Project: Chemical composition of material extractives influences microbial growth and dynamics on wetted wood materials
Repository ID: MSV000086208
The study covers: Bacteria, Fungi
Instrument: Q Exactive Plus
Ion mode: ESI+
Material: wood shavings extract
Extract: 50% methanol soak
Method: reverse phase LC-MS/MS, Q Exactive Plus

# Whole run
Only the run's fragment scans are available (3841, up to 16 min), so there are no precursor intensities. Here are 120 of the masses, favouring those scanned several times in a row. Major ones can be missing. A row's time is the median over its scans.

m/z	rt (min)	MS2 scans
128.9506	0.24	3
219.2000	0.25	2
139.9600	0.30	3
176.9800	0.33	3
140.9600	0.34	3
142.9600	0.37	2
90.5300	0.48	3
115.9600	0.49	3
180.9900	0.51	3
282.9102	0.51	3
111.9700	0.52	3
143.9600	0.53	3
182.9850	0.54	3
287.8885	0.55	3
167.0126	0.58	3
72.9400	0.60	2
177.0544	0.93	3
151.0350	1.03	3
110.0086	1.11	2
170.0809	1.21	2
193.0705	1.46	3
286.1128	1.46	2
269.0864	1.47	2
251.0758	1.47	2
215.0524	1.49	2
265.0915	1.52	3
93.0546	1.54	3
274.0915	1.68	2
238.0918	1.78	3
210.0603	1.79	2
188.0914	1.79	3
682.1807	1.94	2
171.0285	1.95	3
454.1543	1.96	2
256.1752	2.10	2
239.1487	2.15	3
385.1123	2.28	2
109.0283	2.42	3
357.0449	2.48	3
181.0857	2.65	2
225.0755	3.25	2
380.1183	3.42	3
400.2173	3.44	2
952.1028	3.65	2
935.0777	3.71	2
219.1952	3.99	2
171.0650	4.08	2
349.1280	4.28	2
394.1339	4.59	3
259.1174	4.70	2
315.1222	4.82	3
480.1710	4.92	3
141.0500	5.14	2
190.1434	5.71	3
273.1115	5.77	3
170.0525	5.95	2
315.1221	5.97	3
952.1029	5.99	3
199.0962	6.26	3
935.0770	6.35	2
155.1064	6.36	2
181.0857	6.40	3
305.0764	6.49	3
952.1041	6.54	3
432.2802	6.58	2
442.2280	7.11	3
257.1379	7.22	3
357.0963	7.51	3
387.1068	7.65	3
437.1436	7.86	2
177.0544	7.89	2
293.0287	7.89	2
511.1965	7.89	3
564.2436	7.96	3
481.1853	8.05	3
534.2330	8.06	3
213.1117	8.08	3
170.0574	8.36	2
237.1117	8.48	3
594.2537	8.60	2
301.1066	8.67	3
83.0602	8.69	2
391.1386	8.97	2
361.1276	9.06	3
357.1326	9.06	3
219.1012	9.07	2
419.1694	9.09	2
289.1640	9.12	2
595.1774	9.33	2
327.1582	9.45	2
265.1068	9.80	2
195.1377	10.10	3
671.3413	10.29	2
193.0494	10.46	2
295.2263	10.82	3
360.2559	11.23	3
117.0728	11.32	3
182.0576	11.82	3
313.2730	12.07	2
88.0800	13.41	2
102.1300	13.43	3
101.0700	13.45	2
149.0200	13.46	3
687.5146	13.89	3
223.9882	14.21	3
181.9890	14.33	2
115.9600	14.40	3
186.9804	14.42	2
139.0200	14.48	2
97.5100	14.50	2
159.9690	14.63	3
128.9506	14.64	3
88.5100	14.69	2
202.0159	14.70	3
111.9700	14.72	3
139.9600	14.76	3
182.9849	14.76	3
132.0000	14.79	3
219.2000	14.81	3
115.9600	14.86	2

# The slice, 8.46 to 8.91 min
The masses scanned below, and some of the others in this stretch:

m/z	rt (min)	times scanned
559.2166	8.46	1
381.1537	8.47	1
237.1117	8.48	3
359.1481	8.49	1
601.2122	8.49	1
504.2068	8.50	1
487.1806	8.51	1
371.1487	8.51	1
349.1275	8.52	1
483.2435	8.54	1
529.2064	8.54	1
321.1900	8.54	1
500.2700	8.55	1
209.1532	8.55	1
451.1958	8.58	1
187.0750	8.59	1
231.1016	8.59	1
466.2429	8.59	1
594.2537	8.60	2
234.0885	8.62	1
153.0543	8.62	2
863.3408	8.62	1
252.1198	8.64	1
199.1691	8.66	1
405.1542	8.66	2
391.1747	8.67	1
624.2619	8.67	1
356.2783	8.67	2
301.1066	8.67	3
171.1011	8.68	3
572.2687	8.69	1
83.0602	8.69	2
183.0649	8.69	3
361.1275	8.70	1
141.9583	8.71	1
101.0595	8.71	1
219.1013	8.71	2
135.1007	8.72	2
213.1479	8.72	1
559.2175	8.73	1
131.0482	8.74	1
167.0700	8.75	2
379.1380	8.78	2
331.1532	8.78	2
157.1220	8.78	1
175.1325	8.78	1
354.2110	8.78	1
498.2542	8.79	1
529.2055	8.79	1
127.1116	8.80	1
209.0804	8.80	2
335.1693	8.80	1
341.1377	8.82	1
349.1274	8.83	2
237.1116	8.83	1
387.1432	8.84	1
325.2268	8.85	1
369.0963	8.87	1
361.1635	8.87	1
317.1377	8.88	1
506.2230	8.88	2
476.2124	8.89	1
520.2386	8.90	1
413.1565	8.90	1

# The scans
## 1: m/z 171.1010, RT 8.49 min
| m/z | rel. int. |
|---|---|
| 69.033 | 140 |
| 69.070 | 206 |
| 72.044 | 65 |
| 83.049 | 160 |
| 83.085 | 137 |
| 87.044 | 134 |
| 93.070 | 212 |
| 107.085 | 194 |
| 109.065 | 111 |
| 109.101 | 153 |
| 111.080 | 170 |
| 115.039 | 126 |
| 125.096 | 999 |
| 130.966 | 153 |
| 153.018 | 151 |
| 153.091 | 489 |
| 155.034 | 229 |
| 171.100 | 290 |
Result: Composition C9H15O3+; not identified further. (p = 0.99).
Annotated peaks:
m/z 69.033 C4H5O+
m/z 69.070 C5H9+
m/z 83.049 C5H7O+
m/z 83.085 C6H11+
m/z 87.044 C4H7O2+
m/z 93.070 C7H9+
m/z 107.085 C8H11+
m/z 109.065 C7H9O+
m/z 109.101 C8H13+
m/z 111.080 C7H11O+
m/z 115.039 C5H7O3+
m/z 125.096 C8H13O+
m/z 153.091 C9H13O2+
m/z 171.100 C9H15O3+ precursor

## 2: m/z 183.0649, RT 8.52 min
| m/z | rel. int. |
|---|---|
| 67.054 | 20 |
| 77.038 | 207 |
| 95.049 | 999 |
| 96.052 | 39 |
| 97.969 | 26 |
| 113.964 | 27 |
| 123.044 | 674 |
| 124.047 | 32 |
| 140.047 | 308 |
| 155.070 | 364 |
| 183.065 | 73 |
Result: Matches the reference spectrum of Syringaldehyde. Formula C9H10O4, ion [M+H]+, structure COc1cc(C=O)cc(OC)c1O.
Annotated peaks:
m/z 67.054 C5H7+
m/z 77.038 C6H5+ phenyl
m/z 95.049 C6H7O+
m/z 123.044 C7H7O2+
m/z 140.047 C7H8O3+•
m/z 155.070 C8H11O3+
m/z 183.065 C9H11O4+ precursor

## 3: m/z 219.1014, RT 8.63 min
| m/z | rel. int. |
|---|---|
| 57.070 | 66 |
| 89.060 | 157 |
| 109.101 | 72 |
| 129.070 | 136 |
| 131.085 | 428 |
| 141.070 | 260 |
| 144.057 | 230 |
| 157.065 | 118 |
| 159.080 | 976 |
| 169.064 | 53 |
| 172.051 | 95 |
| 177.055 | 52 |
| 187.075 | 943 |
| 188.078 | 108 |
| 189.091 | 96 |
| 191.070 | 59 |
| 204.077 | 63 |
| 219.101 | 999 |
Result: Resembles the [M+H-H2O]+ spectrum of Sinapyl alcohol (COc1cc(C=CCO)cc(OC)c1O, m/z 193.0859); the precursor differs by +C2H2. (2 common, 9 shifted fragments) That gives C13H15O3+. Probably C2H2 more (two carbons and a double bond); the site is not known. The formula is firmer than the structure.
Annotated peaks:
m/z 129.070 C10H9+
m/z 131.085 C10H11+
m/z 141.070 C11H9+
m/z 144.057 C10H8O+•
m/z 157.065 C11H9O+
m/z 159.080 C11H11O+
m/z 169.064 C12H9O+
m/z 187.075 C12H11O2+
m/z 219.101 C13H15O3+ precursor

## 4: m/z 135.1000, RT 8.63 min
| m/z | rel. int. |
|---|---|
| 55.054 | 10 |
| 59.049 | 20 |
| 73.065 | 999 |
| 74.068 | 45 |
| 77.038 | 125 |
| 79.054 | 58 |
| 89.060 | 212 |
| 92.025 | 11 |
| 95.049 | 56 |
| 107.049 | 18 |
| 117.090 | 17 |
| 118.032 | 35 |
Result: Ion C6H15O3+, likely [M+H]+ of C6H14O3; structure open. (p = 0.84).
Ranked candidates for C6H14O3 [M+H]+:
2-(2-Ethoxyethoxy)ethanol, CCOCCOCCO (0.22)
not listed (0.78)
Annotated peaks:
m/z 73.065 C4H9O+
m/z 89.060 C4H9O2+

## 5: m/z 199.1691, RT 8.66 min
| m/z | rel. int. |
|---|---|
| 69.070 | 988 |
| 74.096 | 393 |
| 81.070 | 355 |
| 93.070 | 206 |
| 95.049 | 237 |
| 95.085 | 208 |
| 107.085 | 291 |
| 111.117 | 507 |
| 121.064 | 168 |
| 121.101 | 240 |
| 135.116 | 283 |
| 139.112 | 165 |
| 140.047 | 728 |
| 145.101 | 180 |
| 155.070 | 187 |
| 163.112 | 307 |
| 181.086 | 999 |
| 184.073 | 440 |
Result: By mass alone: 139.112 C9H15O+, 111.117 C8H15+, 95.085 C7H11+, 81.070 C6H9+, 69.070 C5H9+.

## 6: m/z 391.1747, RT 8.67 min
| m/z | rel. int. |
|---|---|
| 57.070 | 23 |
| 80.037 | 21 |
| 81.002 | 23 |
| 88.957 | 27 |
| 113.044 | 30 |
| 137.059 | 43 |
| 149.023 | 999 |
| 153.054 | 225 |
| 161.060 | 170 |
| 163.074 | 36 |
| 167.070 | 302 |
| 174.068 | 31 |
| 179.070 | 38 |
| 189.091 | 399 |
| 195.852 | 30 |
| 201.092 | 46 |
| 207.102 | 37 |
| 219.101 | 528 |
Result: Ion C21H27O7+, likely [M+H]+ of C21H26O7; structure open. (p = 0.94).
Annotated peaks:
m/z 137.059 C8H9O2+
m/z 149.023 C8H5O3+
m/z 153.054 C8H9O3+
m/z 161.060 C10H9O2+
m/z 167.070 C9H11O3+
m/z 189.091 C12H13O2+
m/z 201.092 C13H13O2+
m/z 219.101 C13H15O3+

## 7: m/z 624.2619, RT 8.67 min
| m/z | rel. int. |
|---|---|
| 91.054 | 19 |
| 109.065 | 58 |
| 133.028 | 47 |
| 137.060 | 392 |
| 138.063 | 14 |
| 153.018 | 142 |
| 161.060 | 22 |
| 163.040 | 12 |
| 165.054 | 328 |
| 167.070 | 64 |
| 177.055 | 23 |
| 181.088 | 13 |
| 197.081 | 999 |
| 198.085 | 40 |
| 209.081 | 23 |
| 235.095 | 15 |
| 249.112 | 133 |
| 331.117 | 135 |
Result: Ion C30H42NO13+, likely [M+NH4]+ of C30H38O13; structure open. (p = 0.98).
Annotated peaks:
m/z 109.065 C7H9O+
m/z 133.028 C8H5O2+
m/z 137.060 C8H9O2+
m/z 153.018 C7H5O4+
m/z 165.054 C9H9O3+
m/z 167.070 C9H11O3+
m/z 197.081 C10H13O4+
m/z 249.112 C14H17O4+
m/z 331.117 C18H19O6+

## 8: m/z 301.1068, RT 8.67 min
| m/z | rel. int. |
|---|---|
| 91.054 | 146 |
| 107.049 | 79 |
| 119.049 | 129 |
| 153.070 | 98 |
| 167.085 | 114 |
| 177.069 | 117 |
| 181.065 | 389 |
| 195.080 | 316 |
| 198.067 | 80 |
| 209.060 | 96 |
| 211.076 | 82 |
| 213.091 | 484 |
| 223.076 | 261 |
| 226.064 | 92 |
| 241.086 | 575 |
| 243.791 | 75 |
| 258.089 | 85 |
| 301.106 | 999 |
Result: Ion C17H17O5+, likely [M+H]+ of C17H16O5; structure open. (p = 0.92).
Annotated peaks:
m/z 91.054 C7H7+
m/z 107.049 C7H7O+
m/z 119.049 C8H7O+
m/z 153.070 C12H9+
m/z 167.085 C13H11+
m/z 177.069 C14H9+
m/z 181.065 C13H9O+
m/z 195.080 C14H11O+
m/z 198.067 C13H10O2+•
m/z 209.060 C14H9O2+
m/z 213.091 C14H13O2+
m/z 223.076 C15H11O2+
m/z 241.086 C15H13O3+
m/z 258.089 C15H14O4+•
m/z 301.106 C17H17O5+ precursor

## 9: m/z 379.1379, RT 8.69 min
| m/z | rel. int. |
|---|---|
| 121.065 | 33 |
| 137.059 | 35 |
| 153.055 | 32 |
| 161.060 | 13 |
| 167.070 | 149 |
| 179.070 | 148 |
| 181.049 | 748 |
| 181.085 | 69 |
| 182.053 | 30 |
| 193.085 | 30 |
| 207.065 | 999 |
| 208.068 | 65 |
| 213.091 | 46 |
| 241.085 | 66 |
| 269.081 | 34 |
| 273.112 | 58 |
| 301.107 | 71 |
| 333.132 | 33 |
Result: Composition C19H23O8+; not identified further. (p = 1.00).
Annotated peaks:
m/z 167.070 C9H11O3+
m/z 179.070 C10H11O3+
m/z 181.049 C9H9O4+
m/z 181.085 C10H13O3+
m/z 207.065 C11H11O4+
m/z 213.091 C14H13O2+
m/z 241.085 C15H13O3+
m/z 273.112 C16H17O4+
m/z 301.107 C17H17O5+

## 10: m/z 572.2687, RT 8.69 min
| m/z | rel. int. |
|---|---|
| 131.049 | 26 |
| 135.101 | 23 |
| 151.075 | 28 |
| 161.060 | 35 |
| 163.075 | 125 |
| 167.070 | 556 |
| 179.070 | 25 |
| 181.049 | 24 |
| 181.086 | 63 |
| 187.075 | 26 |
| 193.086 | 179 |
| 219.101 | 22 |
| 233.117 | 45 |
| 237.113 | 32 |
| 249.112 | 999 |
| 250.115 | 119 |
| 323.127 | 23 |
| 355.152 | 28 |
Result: Ion C27H42NO12+, likely [M+NH4]+ of C27H38O12; structure open. (p = 0.98).
Ranked candidates for C27H38O12 [M+NH4]+:
Ssioriside, COc1cc(CC(CO)C(COC2OCC(O)C(O)C2O)Cc2cc(OC)c(O)c(OC)c2)cc(OC)c1O (0.44)
not listed (0.56)
Annotated peaks:
m/z 163.075 C10H11O2+
m/z 167.070 C9H11O3+
m/z 181.086 C10H13O3+
m/z 193.086 C11H13O3+
m/z 233.117 C14H17O3+
m/z 249.112 C14H17O4+

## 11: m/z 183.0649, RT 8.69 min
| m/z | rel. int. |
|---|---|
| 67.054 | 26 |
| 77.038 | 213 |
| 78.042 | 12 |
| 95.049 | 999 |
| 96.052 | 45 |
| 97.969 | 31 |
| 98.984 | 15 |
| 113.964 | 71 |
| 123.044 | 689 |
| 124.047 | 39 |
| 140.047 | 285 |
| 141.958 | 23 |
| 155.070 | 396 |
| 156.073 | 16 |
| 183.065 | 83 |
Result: Syringaldehyde, C9H10O4, [M+H]+, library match (level 2). SMILES COc1cc(C=O)cc(OC)c1O.
Annotated peaks:
m/z 67.054 C5H7+
m/z 77.038 C6H5+ phenyl
m/z 95.049 C6H7O+
m/z 123.044 C7H7O2+
m/z 140.047 C7H8O3+•
m/z 155.070 C8H11O3+
m/z 183.065 C9H11O4+ precursor

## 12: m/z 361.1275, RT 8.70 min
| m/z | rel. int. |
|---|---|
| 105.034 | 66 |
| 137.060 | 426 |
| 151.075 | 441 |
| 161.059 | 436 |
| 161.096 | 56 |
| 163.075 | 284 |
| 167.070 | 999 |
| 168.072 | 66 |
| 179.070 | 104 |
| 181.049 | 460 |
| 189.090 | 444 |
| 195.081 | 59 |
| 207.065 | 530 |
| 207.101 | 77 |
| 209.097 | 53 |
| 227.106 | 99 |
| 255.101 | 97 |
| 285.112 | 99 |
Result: Composition C19H21O7+; not identified further. (p = 0.99).
Annotated peaks:
m/z 105.034 C7H5O+
m/z 137.060 C8H9O2+
m/z 151.075 C9H11O2+
m/z 161.059 C10H9O2+
m/z 161.096 C11H13O+
m/z 163.075 C10H11O2+
m/z 167.070 C9H11O3+
m/z 179.070 C10H11O3+
m/z 181.049 C9H9O4+
m/z 189.090 C12H13O2+
m/z 195.081 C14H11O+
m/z 207.065 C11H11O4+
m/z 207.101 C12H15O3+
m/z 227.106 C15H15O2+
m/z 255.101 C16H15O3+
m/z 285.112 C17H17O4+

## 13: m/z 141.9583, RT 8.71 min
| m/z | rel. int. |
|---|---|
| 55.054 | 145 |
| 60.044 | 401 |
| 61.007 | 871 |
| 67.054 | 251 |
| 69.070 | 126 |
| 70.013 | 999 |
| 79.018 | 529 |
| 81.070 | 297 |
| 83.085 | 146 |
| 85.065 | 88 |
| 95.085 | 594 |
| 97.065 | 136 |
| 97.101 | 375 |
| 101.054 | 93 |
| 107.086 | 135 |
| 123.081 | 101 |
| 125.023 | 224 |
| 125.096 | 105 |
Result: No confident match or formula.

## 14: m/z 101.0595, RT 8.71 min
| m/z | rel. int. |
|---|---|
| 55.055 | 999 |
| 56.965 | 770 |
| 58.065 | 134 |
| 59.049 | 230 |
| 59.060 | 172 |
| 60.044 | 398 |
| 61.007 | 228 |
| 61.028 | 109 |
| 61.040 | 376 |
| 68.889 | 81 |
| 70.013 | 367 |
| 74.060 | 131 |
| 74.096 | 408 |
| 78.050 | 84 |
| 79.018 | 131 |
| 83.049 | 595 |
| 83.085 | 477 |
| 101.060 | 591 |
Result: Ion C5H9O2+, likely [M+H]+ of C5H8O2; structure open.

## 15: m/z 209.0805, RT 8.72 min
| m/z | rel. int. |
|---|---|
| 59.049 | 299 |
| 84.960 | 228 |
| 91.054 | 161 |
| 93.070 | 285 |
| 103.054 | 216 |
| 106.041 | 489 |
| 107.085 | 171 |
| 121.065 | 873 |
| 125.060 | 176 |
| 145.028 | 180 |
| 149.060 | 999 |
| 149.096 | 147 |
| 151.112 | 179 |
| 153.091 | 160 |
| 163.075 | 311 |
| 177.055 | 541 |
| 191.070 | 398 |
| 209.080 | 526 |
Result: Composition C11H13O4+; not identified further. (p = 1.00).
Annotated peaks:
m/z 59.049 C3H7O+
m/z 91.054 C7H7+
m/z 93.070 C7H9+
m/z 103.054 C8H7+
m/z 106.041 C7H6O+•
m/z 107.085 C8H11+
m/z 121.065 C8H9O+
m/z 125.060 C7H9O2+
m/z 145.028 C9H5O2+
m/z 149.060 C9H9O2+
m/z 153.091 C9H13O2+
m/z 163.075 C10H11O2+
m/z 177.055 C10H9O3+
m/z 191.070 C11H11O3+
m/z 209.080 C11H13O4+ precursor

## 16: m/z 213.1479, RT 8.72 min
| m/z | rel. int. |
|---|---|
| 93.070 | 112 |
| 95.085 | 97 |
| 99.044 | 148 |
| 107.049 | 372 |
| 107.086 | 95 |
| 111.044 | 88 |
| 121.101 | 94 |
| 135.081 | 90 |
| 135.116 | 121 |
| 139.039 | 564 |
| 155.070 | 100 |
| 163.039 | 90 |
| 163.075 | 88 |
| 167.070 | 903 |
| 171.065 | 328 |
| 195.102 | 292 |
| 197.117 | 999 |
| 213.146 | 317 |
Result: Ion formula probably C12H21O3+. The call may need more than this one scan.

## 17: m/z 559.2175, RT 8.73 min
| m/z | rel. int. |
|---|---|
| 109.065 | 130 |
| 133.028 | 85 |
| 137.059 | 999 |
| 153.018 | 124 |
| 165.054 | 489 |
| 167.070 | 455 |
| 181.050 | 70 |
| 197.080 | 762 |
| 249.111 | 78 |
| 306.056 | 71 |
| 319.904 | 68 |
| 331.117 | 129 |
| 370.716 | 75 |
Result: Composition C29H35O11+; not identified further. (p = 0.98).
Annotated peaks:
m/z 109.065 C7H9O+
m/z 133.028 C8H5O2+
m/z 137.059 C8H9O2+
m/z 153.018 C7H5O4+
m/z 165.054 C9H9O3+
m/z 167.070 C9H11O3+
m/z 181.050 C9H9O4+
m/z 197.080 C10H13O4+
m/z 249.111 C14H17O4+
m/z 331.117 C18H19O6+

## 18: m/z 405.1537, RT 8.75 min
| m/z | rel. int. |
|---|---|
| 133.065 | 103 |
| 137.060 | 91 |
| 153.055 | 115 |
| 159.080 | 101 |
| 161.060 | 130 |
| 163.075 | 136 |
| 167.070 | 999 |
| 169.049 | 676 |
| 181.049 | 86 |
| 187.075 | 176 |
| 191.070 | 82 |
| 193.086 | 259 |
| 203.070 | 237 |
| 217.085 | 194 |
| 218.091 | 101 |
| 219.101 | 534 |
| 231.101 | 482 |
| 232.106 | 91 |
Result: Ion C21H25O8+, likely [M+H]+ of C21H24O8; structure open. (p = 0.88).
Annotated peaks:
m/z 133.065 C9H9O+
m/z 137.060 C8H9O2+
m/z 153.055 C8H9O3+
m/z 159.080 C11H11O+
m/z 161.060 C10H9O2+
m/z 163.075 C10H11O2+
m/z 167.070 C9H11O3+
m/z 169.049 C8H9O4+
m/z 181.049 C9H9O4+
m/z 187.075 C12H11O2+
m/z 191.070 C11H11O3+
m/z 193.086 C11H13O3+
m/z 203.070 C12H11O3+
m/z 217.085 C13H13O3+
m/z 219.101 C13H15O3+
m/z 231.101 C14H15O3+

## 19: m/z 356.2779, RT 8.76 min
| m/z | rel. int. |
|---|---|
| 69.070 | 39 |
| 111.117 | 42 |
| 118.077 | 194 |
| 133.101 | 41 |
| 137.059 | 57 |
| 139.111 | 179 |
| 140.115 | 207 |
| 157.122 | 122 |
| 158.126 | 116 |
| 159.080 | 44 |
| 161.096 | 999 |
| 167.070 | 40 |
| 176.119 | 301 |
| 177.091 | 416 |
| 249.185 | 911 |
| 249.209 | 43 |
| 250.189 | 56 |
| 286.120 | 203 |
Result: Tentatively 1,4-bis(2-tert-butylperoxypropan-2-yl)benzene, CC(C)(C)OOC(C)(C)c1ccc(C(C)(C)OOC(C)(C)C)cc1 (C20H34O4, [M+NH4]+). (p = 0.54).
Ranked candidates for C20H34O4 [M+NH4]+:
1,4-bis(2-tert-butylperoxypropan-2-yl)benzene, CC(C)(C)OOC(C)(C)c1ccc(C(C)(C)OOC(C)(C)C)cc1 (0.54)
not listed (0.46)
Annotated peaks:
m/z 111.117 C8H15+
m/z 118.077 C9H10+•
m/z 133.101 C10H13+
m/z 137.059 C8H9O2+
m/z 139.111 C9H15O+
m/z 157.122 C9H17O2+
m/z 159.080 C11H11O+
m/z 161.096 C11H13O+
m/z 167.070 C9H11O3+
m/z 176.119 C12H16O+•
m/z 177.091 C11H13O2+

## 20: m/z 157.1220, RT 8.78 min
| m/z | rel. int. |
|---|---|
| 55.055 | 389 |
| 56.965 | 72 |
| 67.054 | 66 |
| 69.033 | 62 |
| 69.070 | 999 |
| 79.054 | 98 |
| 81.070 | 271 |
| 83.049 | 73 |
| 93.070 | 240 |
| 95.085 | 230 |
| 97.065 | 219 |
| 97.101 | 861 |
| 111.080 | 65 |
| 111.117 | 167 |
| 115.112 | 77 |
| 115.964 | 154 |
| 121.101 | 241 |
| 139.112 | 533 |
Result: Composition C9H17O2+; not identified further. (p = 1.00). Likely class: Lactones.
Annotated peaks:
m/z 55.055 C4H7+
m/z 67.054 C5H7+
m/z 69.033 C4H5O+
m/z 69.070 C5H9+
m/z 79.054 C6H7+
m/z 81.070 C6H9+
m/z 83.049 C5H7O+
m/z 93.070 C7H9+
m/z 95.085 C7H11+
m/z 97.065 C6H9O+
m/z 97.101 C7H13+
m/z 111.080 C7H11O+
m/z 111.117 C8H15+
m/z 115.112 C7H15O+
m/z 121.101 C9H13+
m/z 139.112 C9H15O+

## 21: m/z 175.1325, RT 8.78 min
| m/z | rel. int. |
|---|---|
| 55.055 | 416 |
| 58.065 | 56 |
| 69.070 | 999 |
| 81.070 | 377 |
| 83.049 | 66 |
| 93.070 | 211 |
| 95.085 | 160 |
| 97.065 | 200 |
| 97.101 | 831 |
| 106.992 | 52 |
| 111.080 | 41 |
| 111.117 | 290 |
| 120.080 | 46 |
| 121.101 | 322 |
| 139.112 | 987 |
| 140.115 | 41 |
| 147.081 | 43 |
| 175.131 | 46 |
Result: Ion C9H19O3+, likely [M+H]+ of C9H18O3; structure open. (p = 0.96).
Ranked candidates for C9H18O3 [M+H]+:
Nonanoic acid, 3-hydroxy-, (S)-, CCCCCCC(O)CC(=O)O (0.06)
3-hydroxy-4-methyloctanoic acid, CCCCC(C)C(O)CC(=O)O (0.05)
not listed (0.89)
Annotated peaks:
m/z 55.055 C4H7+
m/z 69.070 C5H9+
m/z 81.070 C6H9+
m/z 83.049 C5H7O+
m/z 93.070 C7H9+
m/z 95.085 C7H11+
m/z 97.065 C6H9O+
m/z 97.101 C7H13+
m/z 111.080 C7H11O+
m/z 111.117 C8H15+
m/z 121.101 C9H13+
m/z 139.112 C9H15O+
m/z 175.131 C9H19O3+ precursor

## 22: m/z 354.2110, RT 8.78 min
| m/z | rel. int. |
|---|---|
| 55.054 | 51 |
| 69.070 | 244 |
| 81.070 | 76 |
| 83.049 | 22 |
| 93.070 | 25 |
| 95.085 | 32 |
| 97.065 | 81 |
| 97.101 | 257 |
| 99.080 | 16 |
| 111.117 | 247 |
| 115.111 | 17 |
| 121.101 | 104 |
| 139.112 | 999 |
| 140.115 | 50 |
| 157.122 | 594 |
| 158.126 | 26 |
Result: Ion C15H32NO8+, likely [M+NH4]+ of C15H28O8; structure open. (p = 0.95).
Annotated peaks:
m/z 55.054 C4H7+
m/z 69.070 C5H9+
m/z 81.070 C6H9+
m/z 97.065 C6H9O+
m/z 97.101 C7H13+
m/z 111.117 C8H15+
m/z 121.101 C9H13+
m/z 139.112 C9H15O+
m/z 157.122 C9H17O2+

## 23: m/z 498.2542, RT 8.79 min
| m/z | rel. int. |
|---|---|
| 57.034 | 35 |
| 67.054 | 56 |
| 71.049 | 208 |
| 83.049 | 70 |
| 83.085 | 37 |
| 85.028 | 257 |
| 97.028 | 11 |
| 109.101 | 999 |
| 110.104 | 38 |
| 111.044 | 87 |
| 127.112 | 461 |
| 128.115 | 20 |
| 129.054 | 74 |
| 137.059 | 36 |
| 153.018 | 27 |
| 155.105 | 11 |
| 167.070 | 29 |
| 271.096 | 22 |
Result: Ion formula probably C21H40NO12+. (p = 0.51).
Annotated peaks:
m/z 67.054 C5H7+
m/z 71.049 C4H7O+
m/z 83.049 C5H7O+
m/z 85.028 C4H5O2+
m/z 109.101 C8H13+
m/z 111.044 C6H7O2+
m/z 127.112 C8H15O+
m/z 129.054 C6H9O3+

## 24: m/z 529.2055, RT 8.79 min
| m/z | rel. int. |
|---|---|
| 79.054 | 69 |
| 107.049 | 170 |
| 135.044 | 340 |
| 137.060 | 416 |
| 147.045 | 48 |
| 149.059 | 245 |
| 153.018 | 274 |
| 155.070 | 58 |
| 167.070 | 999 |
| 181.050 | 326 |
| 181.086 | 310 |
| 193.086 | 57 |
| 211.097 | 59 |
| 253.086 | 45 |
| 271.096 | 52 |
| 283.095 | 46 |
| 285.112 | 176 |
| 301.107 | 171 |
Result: Composition C28H33O10+; not identified further. (p = 0.94).
Annotated peaks:
m/z 79.054 C6H7+
m/z 107.049 C7H7O+
m/z 135.044 C8H7O2+
m/z 137.060 C8H9O2+
m/z 147.045 C9H7O2+
m/z 149.059 C9H9O2+
m/z 153.018 C7H5O4+
m/z 155.070 C8H11O3+
m/z 167.070 C9H11O3+
m/z 181.050 C9H9O4+
m/z 181.086 C10H13O3+
m/z 193.086 C11H13O3+
m/z 211.097 C11H15O4+
m/z 253.086 C16H13O3+
m/z 271.096 C16H15O4+
m/z 283.095 C17H15O4+
m/z 285.112 C17H17O4+
m/z 301.107 C17H17O5+

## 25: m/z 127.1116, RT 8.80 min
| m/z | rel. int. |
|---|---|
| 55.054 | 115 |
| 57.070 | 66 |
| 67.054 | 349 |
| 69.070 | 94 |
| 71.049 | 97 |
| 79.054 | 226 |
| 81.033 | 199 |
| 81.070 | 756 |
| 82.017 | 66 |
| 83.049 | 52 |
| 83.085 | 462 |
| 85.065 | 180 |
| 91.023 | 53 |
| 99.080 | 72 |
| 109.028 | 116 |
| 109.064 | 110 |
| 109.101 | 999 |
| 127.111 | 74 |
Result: Composition C8H15O+; not identified further. (p = 1.00).
Annotated peaks:
m/z 55.054 C4H7+
m/z 57.070 C4H9+
m/z 67.054 C5H7+
m/z 69.070 C5H9+
m/z 71.049 C4H7O+
m/z 79.054 C6H7+
m/z 81.070 C6H9+
m/z 83.049 C5H7O+
m/z 83.085 C6H11+
m/z 85.065 C5H9O+
m/z 99.080 C6H11O+
m/z 109.101 C8H13+
m/z 127.111 C8H15O+ precursor

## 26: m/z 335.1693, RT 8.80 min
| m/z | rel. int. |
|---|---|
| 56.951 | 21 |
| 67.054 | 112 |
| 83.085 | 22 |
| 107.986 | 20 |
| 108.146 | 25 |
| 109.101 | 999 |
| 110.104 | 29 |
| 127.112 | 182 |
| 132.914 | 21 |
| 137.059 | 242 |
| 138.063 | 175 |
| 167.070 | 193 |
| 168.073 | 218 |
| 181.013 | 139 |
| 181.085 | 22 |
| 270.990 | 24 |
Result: Candidate ion formulas, none certain: C15H27O8+ 0.68. The first would be C15H26O8 as [M+H]+. If C15H27O8+: peaks explained: 181.013 C8H5O5+, 167.070 C9H11O3+, 137.059 C8H9O2+, 127.112 C8H15O+, 109.101 C8H13+, 67.054 C5H7+.

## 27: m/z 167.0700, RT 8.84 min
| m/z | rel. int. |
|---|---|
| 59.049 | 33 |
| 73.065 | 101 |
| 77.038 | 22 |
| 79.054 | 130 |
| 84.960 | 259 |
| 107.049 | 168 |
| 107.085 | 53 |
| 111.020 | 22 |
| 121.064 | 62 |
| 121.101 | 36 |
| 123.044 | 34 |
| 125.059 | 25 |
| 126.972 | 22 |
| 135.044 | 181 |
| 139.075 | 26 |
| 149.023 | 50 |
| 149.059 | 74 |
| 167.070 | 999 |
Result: Composition C9H11O3+; not identified further. May be an in-source fragment. (p = 1.00).
Annotated peaks:
m/z 59.049 C3H7O+
m/z 77.038 C6H5+
m/z 79.054 C6H7+
m/z 107.049 C7H7O+
m/z 121.064 C8H9O+
m/z 123.044 C7H7O2+
m/z 125.059 C7H9O2+
m/z 135.044 C8H7O2+
m/z 139.075 C8H11O2+
m/z 149.059 C9H9O2+
m/z 167.070 C9H11O3+ precursor

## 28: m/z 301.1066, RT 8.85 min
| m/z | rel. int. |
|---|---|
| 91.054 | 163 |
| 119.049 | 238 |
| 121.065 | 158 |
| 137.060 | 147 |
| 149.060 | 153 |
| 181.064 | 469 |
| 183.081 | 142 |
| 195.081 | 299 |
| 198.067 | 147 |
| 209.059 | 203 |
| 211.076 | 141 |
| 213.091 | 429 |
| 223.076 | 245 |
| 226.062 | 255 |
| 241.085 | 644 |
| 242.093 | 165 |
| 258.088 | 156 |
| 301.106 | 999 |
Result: Composition C17H17O5+; not identified further. (p = 1.00).
Annotated peaks:
m/z 91.054 C7H7+
m/z 119.049 C8H7O+
m/z 121.065 C8H9O+
m/z 137.060 C8H9O2+
m/z 149.060 C9H9O2+
m/z 181.064 C13H9O+
m/z 183.081 C13H11O+
m/z 195.081 C14H11O+
m/z 198.067 C13H10O2+•
m/z 209.059 C14H9O2+
m/z 211.076 C14H11O2+
m/z 213.091 C14H13O2+
m/z 223.076 C15H11O2+
m/z 226.062 C14H10O3+•
m/z 241.085 C15H13O3+
m/z 242.093 C15H14O3+•
m/z 258.088 C15H14O4+•
m/z 301.106 C17H17O5+ precursor

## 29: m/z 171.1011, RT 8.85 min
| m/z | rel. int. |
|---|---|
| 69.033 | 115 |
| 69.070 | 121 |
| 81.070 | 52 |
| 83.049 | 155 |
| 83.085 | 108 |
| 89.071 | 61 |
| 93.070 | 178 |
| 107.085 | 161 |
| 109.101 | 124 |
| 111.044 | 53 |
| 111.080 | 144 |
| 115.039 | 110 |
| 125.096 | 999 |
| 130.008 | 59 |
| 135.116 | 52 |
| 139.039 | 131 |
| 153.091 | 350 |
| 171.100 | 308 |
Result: Ion C9H15O3+, likely [M+H]+ of C9H14O3; structure open. (p = 0.87).
Annotated peaks:
m/z 69.033 C4H5O+
m/z 69.070 C5H9+
m/z 81.070 C6H9+
m/z 83.049 C5H7O+
m/z 83.085 C6H11+
m/z 93.070 C7H9+
m/z 107.085 C8H11+
m/z 109.101 C8H13+
m/z 111.044 C6H7O2+
m/z 111.080 C7H11O+
m/z 115.039 C5H7O3+
m/z 125.096 C8H13O+
m/z 153.091 C9H13O2+
m/z 171.100 C9H15O3+ precursor

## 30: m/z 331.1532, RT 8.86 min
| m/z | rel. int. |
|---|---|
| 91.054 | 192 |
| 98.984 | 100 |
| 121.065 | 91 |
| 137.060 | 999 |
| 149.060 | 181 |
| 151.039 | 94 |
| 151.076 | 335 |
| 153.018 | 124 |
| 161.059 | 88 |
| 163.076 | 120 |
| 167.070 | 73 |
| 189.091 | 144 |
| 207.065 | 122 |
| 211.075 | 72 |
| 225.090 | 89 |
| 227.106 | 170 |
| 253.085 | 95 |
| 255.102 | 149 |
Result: Ion C19H23O5+, likely [M+H]+ of C19H22O5; structure open. (p = 0.85).
Annotated peaks:
m/z 91.054 C7H7+
m/z 121.065 C8H9O+
m/z 137.060 C8H9O2+
m/z 149.060 C9H9O2+
m/z 151.039 C8H7O3+
m/z 151.076 C9H11O2+
m/z 153.018 C7H5O4+
m/z 161.059 C10H9O2+
m/z 163.076 C10H11O2+
m/z 167.070 C9H11O3+
m/z 189.091 C12H13O2+
m/z 207.065 C11H11O4+
m/z 211.075 C14H11O2+
m/z 225.090 C15H13O2+
m/z 227.106 C15H15O2+
m/z 253.085 C16H13O3+
m/z 255.102 C16H15O3+

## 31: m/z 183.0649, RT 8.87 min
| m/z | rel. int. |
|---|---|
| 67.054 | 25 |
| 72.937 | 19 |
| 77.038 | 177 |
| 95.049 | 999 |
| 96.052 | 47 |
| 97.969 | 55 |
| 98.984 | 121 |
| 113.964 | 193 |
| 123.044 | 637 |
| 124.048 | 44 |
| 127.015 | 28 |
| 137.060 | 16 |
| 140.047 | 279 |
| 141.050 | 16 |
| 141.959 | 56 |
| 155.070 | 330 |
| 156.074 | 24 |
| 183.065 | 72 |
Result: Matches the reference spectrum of Syringaldehyde. Formula C9H10O4, ion [M+H]+, structure COc1cc(C=O)cc(OC)c1O.
Annotated peaks:
m/z 67.054 C5H7+
m/z 77.038 C6H5+ phenyl
m/z 95.049 C6H7O+
m/z 123.044 C7H7O2+
m/z 140.047 C7H8O3+•
m/z 155.070 C8H11O3+
m/z 183.065 C9H11O4+ precursor

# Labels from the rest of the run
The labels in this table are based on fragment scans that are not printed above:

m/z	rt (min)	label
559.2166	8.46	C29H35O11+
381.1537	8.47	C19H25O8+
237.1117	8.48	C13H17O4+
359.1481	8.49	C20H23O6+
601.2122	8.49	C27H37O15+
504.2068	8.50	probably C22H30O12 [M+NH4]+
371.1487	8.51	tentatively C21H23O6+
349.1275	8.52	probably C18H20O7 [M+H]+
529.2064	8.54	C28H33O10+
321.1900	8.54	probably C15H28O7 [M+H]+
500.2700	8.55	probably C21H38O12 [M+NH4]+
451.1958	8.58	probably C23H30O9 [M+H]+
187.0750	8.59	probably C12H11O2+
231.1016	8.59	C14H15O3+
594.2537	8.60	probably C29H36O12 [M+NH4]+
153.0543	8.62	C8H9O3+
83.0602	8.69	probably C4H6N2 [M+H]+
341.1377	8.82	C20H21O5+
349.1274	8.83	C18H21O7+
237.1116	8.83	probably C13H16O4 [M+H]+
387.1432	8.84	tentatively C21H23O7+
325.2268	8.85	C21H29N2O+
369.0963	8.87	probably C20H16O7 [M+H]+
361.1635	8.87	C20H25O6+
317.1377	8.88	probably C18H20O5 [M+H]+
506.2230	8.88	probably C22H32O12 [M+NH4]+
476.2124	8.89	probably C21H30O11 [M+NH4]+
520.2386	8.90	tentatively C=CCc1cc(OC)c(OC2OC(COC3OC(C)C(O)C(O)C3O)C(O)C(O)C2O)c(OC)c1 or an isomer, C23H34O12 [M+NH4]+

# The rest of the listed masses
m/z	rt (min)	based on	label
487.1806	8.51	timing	probably [M+H]+ of the molecule that gives 504.2068 (C22H30O12)
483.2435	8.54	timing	probably [M+H]+ of the molecule that gives 500.2700 (C21H38O12)
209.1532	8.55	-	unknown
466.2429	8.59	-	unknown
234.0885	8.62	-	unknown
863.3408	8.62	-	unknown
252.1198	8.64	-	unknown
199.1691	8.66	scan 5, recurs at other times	unknown (perhaps background, or a peak's tail)
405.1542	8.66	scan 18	probably C21H24O8 [M+H]+
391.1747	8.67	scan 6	probably C21H26O7 [M+H]+
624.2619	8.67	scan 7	probably C30H38O13 [M+NH4]+
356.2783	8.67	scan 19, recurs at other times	tentatively 1,4-bis(2-tert-butylperoxypropan-2-yl)benzene, C20H34O4 [M+NH4]+, usually a lab contaminant (perhaps background, or a peak's tail)
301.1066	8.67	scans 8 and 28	probably C17H16O5 [M+H]+
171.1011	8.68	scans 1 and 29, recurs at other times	probably C9H14O3 [M+H]+ (perhaps background, or a peak's tail)
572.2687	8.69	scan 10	probably C27H38O12 [M+NH4]+
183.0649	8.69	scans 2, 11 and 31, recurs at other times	putatively Syringaldehyde, C9H10O4 [M+H]+ (perhaps background, or a peak's tail)
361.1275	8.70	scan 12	C19H21O7+
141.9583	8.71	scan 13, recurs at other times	unknown (perhaps background, or a peak's tail)
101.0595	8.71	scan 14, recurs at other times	probably C5H8O2 [M+H]+ (perhaps background, or a peak's tail)
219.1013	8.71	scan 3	C13H15O3+
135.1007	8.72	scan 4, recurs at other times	probably C6H14O3 [M+H]+ (perhaps background, or a peak's tail)
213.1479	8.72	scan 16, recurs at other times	tentatively C12H21O3+ (perhaps background, or a peak's tail)
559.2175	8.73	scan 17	C29H35O11+
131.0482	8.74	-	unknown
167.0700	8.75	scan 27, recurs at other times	C9H11O3+ (perhaps background, or a peak's tail)
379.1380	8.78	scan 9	C19H23O8+
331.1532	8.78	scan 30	probably C19H22O5 [M+H]+
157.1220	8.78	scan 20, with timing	probably [M+H-H2O]+ of the molecule that gives 175.1325 (C9H18O3)
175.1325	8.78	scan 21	probably C9H18O3 [M+H]+
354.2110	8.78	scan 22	probably C15H28O8 [M+NH4]+
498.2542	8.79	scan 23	tentatively C21H40NO12+
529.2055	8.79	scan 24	C28H33O10+
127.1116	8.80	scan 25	C8H15O+
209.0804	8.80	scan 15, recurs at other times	C11H13O4+ (perhaps background, or a peak's tail)
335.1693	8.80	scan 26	unknown
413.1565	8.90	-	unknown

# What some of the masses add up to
- At 8.50 min, 2 masses probably come from one molecule, C22H30O12: 504.2068 [M+NH4]+ and 487.1806 [M+H]+.
- At 8.55 min, 2 masses probably come from one molecule, C21H38O12: 500.2700 [M+NH4]+ and 483.2435 [M+H]+.
- At 8.78 min, 2 masses probably come from one molecule, C9H18O3: 175.1325 [M+H]+ and 157.1220 [M+H-H2O]+.